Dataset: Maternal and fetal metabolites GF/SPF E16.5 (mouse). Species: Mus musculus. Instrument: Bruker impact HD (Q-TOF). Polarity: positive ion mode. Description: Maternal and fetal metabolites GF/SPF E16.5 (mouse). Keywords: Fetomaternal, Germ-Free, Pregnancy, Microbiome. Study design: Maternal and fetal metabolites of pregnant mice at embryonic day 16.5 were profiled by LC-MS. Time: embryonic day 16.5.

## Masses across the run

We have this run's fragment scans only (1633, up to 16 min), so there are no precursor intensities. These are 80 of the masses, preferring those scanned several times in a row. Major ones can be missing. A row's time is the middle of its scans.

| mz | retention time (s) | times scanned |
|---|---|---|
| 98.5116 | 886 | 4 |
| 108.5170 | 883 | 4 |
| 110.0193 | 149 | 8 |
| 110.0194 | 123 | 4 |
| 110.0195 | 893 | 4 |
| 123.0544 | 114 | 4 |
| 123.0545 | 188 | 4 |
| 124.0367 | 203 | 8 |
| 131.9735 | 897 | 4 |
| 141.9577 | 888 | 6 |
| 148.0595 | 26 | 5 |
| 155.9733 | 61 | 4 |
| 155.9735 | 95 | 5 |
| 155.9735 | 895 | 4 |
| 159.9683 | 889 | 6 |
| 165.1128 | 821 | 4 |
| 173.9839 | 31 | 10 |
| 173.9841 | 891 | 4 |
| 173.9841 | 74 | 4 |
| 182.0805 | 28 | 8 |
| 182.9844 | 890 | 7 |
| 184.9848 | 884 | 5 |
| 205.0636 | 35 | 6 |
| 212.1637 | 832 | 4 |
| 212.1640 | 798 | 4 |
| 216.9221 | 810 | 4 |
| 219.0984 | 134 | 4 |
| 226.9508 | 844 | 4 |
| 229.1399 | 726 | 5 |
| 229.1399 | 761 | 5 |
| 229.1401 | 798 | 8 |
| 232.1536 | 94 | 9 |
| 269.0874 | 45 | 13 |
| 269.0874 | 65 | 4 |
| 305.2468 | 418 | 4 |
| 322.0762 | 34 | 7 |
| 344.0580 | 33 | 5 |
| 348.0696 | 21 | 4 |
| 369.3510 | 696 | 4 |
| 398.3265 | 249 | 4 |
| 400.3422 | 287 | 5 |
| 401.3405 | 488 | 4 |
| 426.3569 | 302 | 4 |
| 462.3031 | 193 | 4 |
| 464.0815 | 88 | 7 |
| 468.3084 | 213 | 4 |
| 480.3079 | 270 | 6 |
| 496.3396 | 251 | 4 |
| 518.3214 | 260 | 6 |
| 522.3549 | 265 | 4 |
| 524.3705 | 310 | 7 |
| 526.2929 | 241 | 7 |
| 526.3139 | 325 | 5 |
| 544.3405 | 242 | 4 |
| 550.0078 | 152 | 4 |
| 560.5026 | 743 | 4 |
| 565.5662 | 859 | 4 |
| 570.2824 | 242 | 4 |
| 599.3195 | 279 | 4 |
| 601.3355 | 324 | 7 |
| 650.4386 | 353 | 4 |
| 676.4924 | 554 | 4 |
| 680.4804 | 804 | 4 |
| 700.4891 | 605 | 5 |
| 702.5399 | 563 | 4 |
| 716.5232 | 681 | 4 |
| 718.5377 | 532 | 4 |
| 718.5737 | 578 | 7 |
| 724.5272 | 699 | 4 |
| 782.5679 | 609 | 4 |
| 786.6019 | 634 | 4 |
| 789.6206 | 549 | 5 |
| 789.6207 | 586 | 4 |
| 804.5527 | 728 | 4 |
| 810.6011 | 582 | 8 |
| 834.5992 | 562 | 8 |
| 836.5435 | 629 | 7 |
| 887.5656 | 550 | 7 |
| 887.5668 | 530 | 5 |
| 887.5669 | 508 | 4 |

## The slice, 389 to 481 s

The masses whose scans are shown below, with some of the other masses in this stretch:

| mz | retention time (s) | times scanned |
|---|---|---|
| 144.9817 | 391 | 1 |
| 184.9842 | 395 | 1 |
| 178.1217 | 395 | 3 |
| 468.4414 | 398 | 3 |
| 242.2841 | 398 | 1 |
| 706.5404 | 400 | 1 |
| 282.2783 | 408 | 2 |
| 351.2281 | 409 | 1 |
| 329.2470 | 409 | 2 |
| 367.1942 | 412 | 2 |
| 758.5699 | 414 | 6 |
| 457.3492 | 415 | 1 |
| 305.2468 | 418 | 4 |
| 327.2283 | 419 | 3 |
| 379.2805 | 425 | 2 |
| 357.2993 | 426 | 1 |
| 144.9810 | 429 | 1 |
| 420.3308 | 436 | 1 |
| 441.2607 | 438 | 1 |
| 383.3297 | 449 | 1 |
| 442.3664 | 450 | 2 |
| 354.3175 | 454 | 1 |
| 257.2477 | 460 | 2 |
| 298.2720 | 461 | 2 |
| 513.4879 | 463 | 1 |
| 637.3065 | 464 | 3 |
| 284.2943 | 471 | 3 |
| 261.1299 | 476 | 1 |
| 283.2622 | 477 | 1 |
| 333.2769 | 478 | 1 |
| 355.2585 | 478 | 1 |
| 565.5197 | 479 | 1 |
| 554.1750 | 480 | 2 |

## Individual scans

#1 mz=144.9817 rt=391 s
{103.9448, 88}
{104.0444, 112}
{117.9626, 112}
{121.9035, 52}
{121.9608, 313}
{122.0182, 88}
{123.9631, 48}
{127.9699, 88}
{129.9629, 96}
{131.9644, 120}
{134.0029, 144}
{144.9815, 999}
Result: Tentative composition C2H7ClO3P+.

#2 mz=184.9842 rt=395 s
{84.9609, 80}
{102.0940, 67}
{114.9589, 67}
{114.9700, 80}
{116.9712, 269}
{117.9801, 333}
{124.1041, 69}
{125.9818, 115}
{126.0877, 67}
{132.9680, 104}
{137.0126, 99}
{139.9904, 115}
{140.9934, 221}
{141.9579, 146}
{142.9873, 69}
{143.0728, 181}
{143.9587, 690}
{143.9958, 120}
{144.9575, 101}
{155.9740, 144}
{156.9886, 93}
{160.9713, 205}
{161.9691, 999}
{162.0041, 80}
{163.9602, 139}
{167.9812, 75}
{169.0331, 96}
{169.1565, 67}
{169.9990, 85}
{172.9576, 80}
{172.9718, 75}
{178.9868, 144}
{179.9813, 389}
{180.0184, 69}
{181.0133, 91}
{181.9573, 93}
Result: Reads as inorganic or metal-containing ion.

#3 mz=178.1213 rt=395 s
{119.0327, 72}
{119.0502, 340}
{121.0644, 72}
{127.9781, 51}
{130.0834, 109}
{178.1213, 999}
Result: Ion formula C11H16NO+; adduct and structure open. This scan alone may not settle the call.

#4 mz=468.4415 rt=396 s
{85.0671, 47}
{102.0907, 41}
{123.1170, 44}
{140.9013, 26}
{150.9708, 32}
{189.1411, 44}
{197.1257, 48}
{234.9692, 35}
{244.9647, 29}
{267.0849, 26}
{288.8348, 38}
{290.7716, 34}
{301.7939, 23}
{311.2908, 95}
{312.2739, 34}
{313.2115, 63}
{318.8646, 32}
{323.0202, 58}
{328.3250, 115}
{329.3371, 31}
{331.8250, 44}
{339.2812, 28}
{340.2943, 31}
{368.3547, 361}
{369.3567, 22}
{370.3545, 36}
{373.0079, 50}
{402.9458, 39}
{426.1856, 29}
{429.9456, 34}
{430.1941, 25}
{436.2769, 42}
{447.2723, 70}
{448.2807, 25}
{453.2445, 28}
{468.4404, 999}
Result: Tentative composition C29H58NO3+.

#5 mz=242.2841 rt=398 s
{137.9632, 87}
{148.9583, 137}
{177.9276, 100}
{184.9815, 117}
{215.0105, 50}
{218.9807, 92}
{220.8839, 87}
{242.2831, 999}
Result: Tentative composition C16H36N+.

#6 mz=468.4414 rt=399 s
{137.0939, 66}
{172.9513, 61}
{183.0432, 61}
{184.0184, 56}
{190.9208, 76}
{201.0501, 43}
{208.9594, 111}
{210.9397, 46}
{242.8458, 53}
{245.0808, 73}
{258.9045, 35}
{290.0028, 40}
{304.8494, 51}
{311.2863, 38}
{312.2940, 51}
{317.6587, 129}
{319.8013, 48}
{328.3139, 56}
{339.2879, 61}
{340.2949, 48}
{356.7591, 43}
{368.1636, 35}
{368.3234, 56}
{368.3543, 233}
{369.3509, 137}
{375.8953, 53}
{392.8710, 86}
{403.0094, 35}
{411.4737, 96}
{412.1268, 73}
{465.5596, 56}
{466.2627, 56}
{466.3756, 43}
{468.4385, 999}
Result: Tentative composition C29H58NO3+. This scan alone may not settle the call.

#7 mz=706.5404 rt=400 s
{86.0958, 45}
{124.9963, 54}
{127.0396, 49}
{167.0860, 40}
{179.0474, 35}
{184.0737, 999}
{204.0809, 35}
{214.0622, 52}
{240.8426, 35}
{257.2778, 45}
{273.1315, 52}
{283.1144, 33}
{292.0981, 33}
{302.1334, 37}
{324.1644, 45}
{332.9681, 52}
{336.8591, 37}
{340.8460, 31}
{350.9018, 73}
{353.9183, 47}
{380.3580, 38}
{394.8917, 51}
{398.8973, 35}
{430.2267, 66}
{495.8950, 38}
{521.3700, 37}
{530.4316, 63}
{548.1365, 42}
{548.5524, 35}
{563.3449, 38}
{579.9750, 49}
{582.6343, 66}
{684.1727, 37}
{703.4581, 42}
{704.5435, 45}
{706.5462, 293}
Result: Level 3: PC 30:0 | C38H76NO8P | [M+H]+.
Assigned peaks: m/z 530.4316 C30H61NO4P+ | m/z 214.0622 C9H13NO3P+ | m/z 86.0958 C5H12N+

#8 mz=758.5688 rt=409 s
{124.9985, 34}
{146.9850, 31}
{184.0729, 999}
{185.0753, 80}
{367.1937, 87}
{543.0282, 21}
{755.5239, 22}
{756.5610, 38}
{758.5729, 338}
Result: Ion C42H81NO8P+, likely [M+H]+ of C42H80NO8P; structure open. Likely class: Glycerophospholipids.
Assigned peaks: m/z 758.5729 C42H81NO8P+ precursor | m/z 184.0729 C5H15NO4P+

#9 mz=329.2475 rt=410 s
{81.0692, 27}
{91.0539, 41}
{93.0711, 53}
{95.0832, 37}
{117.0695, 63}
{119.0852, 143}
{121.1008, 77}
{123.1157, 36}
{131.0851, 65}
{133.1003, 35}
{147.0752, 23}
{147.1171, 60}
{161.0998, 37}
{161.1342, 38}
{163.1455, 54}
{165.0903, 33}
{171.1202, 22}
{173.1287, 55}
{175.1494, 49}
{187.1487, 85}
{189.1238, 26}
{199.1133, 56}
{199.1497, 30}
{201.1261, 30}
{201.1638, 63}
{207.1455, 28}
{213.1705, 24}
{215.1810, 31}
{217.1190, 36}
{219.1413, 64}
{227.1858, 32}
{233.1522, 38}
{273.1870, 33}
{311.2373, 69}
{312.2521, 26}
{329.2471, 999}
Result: Ion formula C22H33O2+; adduct and structure open.

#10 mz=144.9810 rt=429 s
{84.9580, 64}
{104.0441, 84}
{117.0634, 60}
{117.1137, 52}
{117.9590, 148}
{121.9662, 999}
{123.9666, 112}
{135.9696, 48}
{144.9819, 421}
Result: Reads as inorganic or metal-containing ion.

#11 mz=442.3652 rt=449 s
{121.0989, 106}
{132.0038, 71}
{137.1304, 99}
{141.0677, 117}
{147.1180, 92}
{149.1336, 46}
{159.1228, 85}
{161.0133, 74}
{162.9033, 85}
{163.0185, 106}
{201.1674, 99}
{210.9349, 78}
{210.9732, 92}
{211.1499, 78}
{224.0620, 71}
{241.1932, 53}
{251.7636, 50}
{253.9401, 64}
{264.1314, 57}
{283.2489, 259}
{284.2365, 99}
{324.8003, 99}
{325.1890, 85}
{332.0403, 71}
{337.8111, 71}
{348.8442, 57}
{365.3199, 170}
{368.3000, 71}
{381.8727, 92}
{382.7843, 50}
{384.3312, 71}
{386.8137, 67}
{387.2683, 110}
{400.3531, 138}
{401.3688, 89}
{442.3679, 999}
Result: Losses from the precursor: C2H2O to 400.3531. Small ions: 159.1228 C6H15N4O+.

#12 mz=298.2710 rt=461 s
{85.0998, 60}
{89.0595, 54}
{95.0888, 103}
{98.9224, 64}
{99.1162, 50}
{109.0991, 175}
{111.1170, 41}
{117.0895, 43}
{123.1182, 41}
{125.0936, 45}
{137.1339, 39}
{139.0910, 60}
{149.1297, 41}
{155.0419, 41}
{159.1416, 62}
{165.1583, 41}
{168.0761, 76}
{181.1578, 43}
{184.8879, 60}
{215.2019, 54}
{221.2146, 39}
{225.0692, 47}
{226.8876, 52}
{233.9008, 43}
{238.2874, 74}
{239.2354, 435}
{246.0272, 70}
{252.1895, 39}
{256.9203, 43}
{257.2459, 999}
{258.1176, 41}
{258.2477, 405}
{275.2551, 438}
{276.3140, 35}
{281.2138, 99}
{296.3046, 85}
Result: Small ions: 89.0595 C4H9O2+.

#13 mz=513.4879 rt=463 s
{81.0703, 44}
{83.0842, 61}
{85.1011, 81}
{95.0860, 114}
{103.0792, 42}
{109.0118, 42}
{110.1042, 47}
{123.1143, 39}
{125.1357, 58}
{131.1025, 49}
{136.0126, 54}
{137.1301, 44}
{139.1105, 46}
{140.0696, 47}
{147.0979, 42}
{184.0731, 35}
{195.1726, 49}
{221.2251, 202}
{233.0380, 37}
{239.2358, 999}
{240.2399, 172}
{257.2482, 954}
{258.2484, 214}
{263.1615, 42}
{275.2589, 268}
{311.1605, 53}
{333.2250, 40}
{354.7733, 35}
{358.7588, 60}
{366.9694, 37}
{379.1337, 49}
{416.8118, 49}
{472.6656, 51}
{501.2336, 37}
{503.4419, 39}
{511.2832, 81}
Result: Ion formula C32H65O4+; adduct and structure open. This scan alone may not settle the call.

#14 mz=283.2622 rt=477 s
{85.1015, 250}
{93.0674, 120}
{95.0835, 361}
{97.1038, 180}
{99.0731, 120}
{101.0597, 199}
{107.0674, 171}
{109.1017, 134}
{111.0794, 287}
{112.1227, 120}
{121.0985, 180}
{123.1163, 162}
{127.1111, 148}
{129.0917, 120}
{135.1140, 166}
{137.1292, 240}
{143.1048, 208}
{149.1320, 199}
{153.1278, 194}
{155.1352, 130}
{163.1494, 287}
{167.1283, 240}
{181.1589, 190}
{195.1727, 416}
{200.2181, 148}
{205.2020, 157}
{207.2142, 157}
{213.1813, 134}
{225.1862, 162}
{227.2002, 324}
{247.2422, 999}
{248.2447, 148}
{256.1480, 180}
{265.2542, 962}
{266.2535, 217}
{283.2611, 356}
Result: Ion formula C18H35O2+; adduct and structure open.

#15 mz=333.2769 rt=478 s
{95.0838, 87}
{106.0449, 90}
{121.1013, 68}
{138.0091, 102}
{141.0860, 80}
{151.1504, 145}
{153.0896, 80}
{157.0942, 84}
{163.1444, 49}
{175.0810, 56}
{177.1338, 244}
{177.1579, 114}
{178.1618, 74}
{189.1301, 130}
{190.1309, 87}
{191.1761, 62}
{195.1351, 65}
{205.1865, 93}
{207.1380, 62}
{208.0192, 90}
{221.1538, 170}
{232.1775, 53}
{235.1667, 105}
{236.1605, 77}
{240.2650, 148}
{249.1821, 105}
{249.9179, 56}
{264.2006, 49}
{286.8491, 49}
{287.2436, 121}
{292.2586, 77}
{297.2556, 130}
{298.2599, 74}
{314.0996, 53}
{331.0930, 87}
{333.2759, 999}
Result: Losses from the precursor: 2 H2O to 297.2556. Small ions: 121.1013 C9H13+.

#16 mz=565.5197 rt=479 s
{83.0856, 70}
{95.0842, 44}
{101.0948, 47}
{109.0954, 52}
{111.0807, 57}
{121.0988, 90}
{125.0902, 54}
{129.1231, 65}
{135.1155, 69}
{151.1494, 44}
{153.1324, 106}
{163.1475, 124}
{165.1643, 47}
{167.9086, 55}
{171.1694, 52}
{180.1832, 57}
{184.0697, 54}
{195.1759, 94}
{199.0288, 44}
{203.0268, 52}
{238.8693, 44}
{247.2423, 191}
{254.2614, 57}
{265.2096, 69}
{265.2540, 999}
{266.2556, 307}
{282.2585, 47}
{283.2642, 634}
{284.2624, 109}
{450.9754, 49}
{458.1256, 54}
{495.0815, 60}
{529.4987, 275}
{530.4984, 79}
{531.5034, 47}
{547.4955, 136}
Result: Tentative composition C36H69O4+. This scan alone may not settle the call.

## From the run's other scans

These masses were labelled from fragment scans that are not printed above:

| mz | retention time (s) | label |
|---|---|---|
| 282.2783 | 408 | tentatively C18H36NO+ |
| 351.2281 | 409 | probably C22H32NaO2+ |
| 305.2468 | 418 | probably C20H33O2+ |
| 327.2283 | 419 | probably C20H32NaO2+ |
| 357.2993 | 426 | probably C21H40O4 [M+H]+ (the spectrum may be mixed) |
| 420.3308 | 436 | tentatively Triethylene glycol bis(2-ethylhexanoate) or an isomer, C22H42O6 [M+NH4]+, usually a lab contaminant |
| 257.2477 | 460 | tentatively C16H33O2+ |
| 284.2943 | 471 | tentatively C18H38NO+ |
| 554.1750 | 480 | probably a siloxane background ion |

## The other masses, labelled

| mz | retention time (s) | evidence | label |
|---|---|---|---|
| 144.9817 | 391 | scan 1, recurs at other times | tentatively C2H7ClO3P+ (perhaps background, or a peak's tail) |
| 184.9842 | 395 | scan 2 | probably an inorganic or metal-containing ion |
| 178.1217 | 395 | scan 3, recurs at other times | probably C11H16NO+ (perhaps background, or a peak's tail) |
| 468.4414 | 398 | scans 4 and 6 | tentatively C29H58NO3+ |
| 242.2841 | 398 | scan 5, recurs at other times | tentatively C16H36N+ (perhaps background, or a peak's tail) |
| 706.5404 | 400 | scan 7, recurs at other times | PC 30:0, C38H76NO8P [M+H]+ (perhaps background, or a peak's tail) |
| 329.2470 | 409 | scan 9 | probably C22H33O2+ |
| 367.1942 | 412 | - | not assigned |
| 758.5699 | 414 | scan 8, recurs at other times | probably C42H80NO8P [M+H]+ (perhaps background, or a peak's tail) |
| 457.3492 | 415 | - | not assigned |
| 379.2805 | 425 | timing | probably [M+Na]+ of the molecule that gives 357.2993 (C21H40O4) |
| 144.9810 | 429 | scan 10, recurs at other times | probably an inorganic or metal-containing ion (perhaps background, or a peak's tail) |
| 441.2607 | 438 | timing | probably [M+K]+ of the molecule that gives 420.3308 (tentatively Triethylene glycol bis(2-ethylhexanoate) or an isomer), usually a lab contaminant |
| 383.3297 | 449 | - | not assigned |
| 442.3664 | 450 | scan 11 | not assigned |
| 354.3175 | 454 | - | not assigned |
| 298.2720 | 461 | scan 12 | not assigned |
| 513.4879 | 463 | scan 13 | probably C32H65O4+ |
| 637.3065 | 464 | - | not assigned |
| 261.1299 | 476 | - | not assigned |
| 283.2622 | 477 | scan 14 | probably C18H35O2+ |
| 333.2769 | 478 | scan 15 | not assigned |
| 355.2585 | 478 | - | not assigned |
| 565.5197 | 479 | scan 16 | tentatively C36H69O4+ |

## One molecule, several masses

- At 426 s, 2 masses probably come from one molecule, C21H40O4: 357.2993 [M+H]+ and 379.2805 [M+Na]+.
- At 436 s, 2 masses probably come from one molecule, tentatively Triethylene glycol bis(2-ethylhexanoate) or an isomer (C22H42O6), usually a lab contaminant: 420.3308 [M+NH4]+ and 441.2607 [M+K]+.